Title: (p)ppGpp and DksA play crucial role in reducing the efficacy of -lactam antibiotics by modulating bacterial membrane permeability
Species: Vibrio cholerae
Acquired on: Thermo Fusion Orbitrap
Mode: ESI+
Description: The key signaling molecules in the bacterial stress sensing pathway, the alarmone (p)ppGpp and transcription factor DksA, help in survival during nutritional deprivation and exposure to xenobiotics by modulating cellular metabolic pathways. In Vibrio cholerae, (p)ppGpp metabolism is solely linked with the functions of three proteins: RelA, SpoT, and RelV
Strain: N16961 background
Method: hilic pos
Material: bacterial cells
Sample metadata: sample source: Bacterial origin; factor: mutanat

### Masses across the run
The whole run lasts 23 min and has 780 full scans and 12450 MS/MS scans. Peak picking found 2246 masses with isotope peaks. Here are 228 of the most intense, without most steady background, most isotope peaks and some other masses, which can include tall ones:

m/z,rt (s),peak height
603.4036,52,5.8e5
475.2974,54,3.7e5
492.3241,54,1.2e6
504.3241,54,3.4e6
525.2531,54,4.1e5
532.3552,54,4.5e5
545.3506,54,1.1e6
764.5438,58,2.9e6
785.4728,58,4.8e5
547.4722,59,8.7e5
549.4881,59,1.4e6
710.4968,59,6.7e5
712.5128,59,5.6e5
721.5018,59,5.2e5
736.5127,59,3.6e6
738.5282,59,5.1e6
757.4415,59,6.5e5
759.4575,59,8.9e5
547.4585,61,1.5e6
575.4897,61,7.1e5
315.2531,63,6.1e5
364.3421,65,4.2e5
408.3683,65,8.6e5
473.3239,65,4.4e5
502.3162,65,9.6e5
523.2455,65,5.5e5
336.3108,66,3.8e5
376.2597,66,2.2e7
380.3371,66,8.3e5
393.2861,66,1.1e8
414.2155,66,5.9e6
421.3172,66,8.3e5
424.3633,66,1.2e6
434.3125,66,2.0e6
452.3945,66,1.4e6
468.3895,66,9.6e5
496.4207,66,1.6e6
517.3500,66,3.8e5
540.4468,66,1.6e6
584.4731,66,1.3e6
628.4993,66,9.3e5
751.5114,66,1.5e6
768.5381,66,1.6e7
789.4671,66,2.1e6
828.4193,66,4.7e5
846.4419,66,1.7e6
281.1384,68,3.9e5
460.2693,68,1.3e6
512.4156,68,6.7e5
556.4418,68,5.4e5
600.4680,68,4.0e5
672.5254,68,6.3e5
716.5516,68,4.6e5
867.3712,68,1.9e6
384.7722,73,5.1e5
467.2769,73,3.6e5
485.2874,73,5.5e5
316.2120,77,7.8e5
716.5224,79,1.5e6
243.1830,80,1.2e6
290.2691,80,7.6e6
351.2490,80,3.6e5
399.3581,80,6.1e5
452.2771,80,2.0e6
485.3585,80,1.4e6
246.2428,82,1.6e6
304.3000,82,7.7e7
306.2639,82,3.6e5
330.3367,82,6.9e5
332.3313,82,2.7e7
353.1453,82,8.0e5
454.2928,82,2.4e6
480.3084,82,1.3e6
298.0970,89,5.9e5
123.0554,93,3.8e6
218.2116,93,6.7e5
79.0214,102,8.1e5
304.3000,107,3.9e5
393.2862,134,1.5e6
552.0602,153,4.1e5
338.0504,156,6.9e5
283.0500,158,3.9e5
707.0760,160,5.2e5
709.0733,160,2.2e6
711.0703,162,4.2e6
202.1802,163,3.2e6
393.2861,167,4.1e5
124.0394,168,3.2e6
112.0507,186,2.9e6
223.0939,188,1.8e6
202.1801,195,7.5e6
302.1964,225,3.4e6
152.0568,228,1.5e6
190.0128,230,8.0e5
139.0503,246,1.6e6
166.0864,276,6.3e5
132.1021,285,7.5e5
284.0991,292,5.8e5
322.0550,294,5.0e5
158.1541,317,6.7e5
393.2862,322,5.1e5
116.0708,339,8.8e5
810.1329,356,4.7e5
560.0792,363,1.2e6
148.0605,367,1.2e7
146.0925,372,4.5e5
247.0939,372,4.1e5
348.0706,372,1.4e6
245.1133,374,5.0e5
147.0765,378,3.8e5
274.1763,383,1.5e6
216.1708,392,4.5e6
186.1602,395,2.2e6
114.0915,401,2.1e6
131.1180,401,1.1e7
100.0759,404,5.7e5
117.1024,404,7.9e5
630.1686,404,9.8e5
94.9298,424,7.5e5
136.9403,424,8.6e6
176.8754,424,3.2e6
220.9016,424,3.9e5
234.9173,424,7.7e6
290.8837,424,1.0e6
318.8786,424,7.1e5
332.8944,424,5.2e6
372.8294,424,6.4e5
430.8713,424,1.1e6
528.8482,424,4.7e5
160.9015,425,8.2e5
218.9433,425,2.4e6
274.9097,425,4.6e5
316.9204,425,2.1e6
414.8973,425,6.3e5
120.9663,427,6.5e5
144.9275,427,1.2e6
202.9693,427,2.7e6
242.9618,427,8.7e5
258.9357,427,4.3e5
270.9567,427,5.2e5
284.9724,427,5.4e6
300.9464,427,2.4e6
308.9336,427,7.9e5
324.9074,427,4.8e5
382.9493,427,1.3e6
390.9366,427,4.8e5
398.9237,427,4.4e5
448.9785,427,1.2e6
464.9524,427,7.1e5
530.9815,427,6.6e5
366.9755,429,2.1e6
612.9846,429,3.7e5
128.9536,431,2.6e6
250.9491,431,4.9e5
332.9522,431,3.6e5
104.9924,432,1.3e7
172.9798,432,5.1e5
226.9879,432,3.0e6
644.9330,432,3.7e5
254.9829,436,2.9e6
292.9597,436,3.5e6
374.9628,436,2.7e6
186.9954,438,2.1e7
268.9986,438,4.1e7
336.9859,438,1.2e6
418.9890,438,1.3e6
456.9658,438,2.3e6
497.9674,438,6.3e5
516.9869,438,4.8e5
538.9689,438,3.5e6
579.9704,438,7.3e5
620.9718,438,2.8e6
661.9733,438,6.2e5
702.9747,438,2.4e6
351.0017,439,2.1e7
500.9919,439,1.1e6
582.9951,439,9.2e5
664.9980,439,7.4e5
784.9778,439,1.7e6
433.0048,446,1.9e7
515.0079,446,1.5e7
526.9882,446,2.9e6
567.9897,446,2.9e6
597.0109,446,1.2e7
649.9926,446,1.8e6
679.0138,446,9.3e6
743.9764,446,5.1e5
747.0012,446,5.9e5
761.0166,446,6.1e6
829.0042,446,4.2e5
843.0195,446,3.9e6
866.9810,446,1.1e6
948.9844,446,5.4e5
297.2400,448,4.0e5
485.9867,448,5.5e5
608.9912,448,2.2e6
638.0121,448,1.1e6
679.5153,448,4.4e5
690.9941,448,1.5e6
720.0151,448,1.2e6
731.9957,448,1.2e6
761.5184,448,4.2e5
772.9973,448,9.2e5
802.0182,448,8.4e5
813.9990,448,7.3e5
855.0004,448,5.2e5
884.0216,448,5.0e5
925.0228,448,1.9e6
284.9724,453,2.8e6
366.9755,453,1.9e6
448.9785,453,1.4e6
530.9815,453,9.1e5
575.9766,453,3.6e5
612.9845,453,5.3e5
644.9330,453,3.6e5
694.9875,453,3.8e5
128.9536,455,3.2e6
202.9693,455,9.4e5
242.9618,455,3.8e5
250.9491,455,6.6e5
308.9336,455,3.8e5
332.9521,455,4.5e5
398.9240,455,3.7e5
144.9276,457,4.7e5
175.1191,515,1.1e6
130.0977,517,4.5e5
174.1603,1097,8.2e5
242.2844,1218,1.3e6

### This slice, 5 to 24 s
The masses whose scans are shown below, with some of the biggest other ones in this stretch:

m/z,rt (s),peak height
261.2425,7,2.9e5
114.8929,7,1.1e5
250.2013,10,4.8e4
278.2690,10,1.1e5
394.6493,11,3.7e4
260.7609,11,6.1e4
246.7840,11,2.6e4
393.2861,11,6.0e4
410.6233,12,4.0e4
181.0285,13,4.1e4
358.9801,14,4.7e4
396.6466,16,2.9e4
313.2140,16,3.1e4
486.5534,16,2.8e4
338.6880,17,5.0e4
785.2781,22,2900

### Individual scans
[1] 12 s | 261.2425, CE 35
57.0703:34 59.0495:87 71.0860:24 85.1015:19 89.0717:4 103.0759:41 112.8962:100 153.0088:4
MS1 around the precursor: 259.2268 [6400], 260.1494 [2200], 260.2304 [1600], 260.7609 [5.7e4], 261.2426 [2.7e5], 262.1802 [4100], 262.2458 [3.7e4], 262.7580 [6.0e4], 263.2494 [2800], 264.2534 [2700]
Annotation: Likely formula C15H32O3 ([M+H]+, ion C15H33O3+). Estimated probability 0.96. Likely class: Organooxygen compounds.
Candidates for C15H32O3 [M+H]+, with the chance of each:
  1-[2-(2-methoxyethoxy)ethoxy]decane, CCCCCCCCCCOCCOCCOC (45%)
  something else (55%)

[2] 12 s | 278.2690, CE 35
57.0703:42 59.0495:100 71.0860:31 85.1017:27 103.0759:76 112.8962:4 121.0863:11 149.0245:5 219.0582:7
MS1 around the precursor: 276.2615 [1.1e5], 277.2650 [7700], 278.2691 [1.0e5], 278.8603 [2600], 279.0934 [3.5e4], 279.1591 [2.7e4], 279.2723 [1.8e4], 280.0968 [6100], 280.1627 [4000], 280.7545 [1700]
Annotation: Tentatively 1-[2-(2-methoxyethoxy)ethoxy]decane, CCCCCCCCCCOCCOCCOC or a related isomer (C15H32O3, [M+NH4]+). Estimated probability 0.52. Likely class: Organooxygen compounds.

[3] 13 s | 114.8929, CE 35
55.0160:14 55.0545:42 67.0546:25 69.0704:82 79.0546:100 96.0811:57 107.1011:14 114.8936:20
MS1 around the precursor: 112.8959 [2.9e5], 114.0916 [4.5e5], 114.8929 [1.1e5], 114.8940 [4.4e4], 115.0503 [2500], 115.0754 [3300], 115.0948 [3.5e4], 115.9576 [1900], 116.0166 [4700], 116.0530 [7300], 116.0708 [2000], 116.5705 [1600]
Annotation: No formula scored well. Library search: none.

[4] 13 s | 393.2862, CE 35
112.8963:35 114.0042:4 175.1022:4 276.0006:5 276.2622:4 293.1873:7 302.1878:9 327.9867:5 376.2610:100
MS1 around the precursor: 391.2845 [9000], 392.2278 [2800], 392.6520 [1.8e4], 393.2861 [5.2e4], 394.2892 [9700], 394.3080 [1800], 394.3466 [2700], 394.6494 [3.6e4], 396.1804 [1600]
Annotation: Mass differences fit NH3 to 376.2610. The ion is C21H37N4O3+. A better scan would help confirm this. Estimated probability 0.92.

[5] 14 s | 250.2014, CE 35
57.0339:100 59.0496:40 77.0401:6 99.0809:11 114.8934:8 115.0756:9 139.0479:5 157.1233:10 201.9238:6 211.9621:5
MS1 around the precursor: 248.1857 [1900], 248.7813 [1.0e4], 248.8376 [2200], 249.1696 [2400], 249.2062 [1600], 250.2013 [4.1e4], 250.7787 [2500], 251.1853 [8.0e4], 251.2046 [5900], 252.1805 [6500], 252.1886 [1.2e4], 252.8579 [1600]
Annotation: Best ion formula, uncertain: C12H28NO4+. Estimated probability 0.67.
Candidates for C12H24O4 [M+NH4]+, with the chance of each:
  C=CCOCC(C)OCC(C)OCC(C)O (31%)
  2-[2-(2-prop-2-enoxypropoxy)propoxy]propan-1-ol, C=CCOC(C)COC(C)COC(C)CO (5%)
  something else (64%)

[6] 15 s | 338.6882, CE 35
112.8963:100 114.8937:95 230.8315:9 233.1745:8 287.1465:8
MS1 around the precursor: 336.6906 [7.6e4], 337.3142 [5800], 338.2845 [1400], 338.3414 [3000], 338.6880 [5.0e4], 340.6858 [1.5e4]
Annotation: Likely inorganic or metal-containing ion. Estimated probability 0.65.

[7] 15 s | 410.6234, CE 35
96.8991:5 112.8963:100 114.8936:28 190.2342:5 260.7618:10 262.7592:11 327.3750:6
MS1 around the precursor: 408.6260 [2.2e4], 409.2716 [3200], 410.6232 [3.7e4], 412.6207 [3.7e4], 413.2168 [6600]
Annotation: Likely inorganic or metal-containing ion. A better scan would help confirm this. Estimated probability 0.78.

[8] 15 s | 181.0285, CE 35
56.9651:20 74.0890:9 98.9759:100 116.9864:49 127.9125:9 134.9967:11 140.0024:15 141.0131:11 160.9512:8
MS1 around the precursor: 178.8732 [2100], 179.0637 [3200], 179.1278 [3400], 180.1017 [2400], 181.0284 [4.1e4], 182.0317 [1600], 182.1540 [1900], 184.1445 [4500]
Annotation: Likely inorganic or metal-containing ion. Estimated probability 0.80.

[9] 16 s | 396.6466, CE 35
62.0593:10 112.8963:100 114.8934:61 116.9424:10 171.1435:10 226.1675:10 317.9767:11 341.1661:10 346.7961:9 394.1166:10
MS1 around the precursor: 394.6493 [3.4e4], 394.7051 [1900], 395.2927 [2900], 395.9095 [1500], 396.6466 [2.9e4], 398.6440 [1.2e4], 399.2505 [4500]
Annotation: Likely inorganic or metal-containing ion. A better scan would help confirm this. Estimated probability 0.78.

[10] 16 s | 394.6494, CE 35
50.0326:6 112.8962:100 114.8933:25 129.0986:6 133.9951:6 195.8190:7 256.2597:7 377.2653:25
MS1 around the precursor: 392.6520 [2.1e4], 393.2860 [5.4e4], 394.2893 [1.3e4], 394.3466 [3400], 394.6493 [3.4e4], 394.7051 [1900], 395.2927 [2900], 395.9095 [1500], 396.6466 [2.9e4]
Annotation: Likely inorganic or metal-containing ion. A better scan would help confirm this. Estimated probability 0.78.

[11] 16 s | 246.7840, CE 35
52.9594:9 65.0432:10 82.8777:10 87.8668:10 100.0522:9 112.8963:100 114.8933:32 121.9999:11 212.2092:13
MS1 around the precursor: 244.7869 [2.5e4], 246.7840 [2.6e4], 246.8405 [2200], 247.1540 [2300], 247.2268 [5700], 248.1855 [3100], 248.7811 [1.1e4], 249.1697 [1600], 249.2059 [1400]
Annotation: Likely inorganic or metal-containing ion. Estimated probability 0.65.

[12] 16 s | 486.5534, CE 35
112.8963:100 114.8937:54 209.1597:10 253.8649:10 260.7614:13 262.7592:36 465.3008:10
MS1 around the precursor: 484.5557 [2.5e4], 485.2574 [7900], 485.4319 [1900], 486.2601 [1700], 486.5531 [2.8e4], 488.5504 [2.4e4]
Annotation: Likely inorganic or metal-containing ion. Estimated probability 0.80.

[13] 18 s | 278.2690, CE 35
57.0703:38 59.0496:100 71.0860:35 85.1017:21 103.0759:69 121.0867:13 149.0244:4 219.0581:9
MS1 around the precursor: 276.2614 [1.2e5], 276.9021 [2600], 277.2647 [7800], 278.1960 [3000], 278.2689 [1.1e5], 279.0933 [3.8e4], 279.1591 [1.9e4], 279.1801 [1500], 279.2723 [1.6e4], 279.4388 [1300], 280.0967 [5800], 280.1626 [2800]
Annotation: Tentatively 1-[2-(2-methoxyethoxy)ethoxy]decane, CCCCCCCCCCOCCOCCOC or a related isomer (C15H32O3, [M+NH4]+). Estimated probability 0.52.

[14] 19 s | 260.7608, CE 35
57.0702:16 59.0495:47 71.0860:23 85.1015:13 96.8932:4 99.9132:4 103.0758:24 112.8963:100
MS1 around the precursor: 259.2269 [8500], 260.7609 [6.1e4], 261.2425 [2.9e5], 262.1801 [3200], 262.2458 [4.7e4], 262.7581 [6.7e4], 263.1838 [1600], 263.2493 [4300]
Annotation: No formula scored well. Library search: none. The spectrum may be mixed.

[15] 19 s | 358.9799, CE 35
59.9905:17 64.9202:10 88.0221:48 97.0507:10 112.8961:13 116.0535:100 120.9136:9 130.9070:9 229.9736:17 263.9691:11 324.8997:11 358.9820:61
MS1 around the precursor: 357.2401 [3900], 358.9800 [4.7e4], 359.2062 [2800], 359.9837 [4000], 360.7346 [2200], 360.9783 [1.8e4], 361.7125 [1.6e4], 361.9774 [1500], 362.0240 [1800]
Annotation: Reads as aluminium adduct ion (AlC15H8O7S+). Estimated probability 0.62.

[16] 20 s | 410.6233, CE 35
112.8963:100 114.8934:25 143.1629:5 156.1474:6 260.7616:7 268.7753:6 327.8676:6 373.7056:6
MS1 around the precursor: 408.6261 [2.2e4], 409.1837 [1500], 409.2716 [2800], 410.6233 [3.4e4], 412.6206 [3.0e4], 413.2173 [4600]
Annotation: Likely inorganic or metal-containing ion. A better scan would help confirm this. Estimated probability 0.78.

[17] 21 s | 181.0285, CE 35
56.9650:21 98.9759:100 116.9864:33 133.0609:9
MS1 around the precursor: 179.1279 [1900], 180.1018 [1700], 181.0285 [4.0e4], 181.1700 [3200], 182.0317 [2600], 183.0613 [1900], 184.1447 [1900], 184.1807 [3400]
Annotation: Likely inorganic or metal-containing ion. Estimated probability 0.80.

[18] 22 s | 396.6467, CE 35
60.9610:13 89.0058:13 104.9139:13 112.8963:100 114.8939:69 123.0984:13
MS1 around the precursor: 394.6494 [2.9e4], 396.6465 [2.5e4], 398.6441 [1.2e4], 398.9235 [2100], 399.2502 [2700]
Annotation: Likely inorganic or metal-containing ion. A better scan would help confirm this. Estimated probability 0.78.

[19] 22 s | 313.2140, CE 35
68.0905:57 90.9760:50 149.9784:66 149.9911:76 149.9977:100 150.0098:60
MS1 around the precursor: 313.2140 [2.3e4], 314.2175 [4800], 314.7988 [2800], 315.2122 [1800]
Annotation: The ion is C16H34KO3+. Another ion of the same compound would help confirm this. Much of the strong signal is not assigned to this ion.

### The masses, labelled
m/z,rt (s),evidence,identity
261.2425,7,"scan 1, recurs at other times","probably C15H32O3 [M+H]+ (perhaps background, or a peak's tail)"
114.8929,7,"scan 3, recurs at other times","no label (perhaps background, or a peak's tail)"
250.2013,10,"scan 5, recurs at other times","tentatively C12H28NO4+ (perhaps background, or a peak's tail)"
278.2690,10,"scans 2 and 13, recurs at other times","tentatively 1-[2-(2-methoxyethoxy)ethoxy]decane or an isomer, C15H32O3 [M+NH4]+, usually a lab contaminant (perhaps background, or a peak's tail)"
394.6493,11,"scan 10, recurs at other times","probably an inorganic or metal-containing ion (perhaps background, or a peak's tail)"
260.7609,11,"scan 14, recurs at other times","no label (perhaps background, or a peak's tail)"
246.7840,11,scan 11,probably an inorganic or metal-containing ion
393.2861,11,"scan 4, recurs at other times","probably C21H37N4O3+ (perhaps background, or a peak's tail)"
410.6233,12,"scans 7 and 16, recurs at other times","probably an inorganic or metal-containing ion (perhaps background, or a peak's tail)"
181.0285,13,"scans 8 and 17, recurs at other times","probably an inorganic or metal-containing ion (perhaps background, or a peak's tail)"
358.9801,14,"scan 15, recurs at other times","probably an aluminium adduct ion (perhaps background, or a peak's tail)"
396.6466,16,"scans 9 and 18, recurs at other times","probably an inorganic or metal-containing ion (perhaps background, or a peak's tail)"
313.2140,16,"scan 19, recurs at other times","probably C16H34KO3+ (the spectrum may be mixed) (perhaps background, or a peak's tail)"
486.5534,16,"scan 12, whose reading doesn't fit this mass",no label
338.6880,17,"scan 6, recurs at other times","probably an inorganic or metal-containing ion (perhaps background, or a peak's tail)"
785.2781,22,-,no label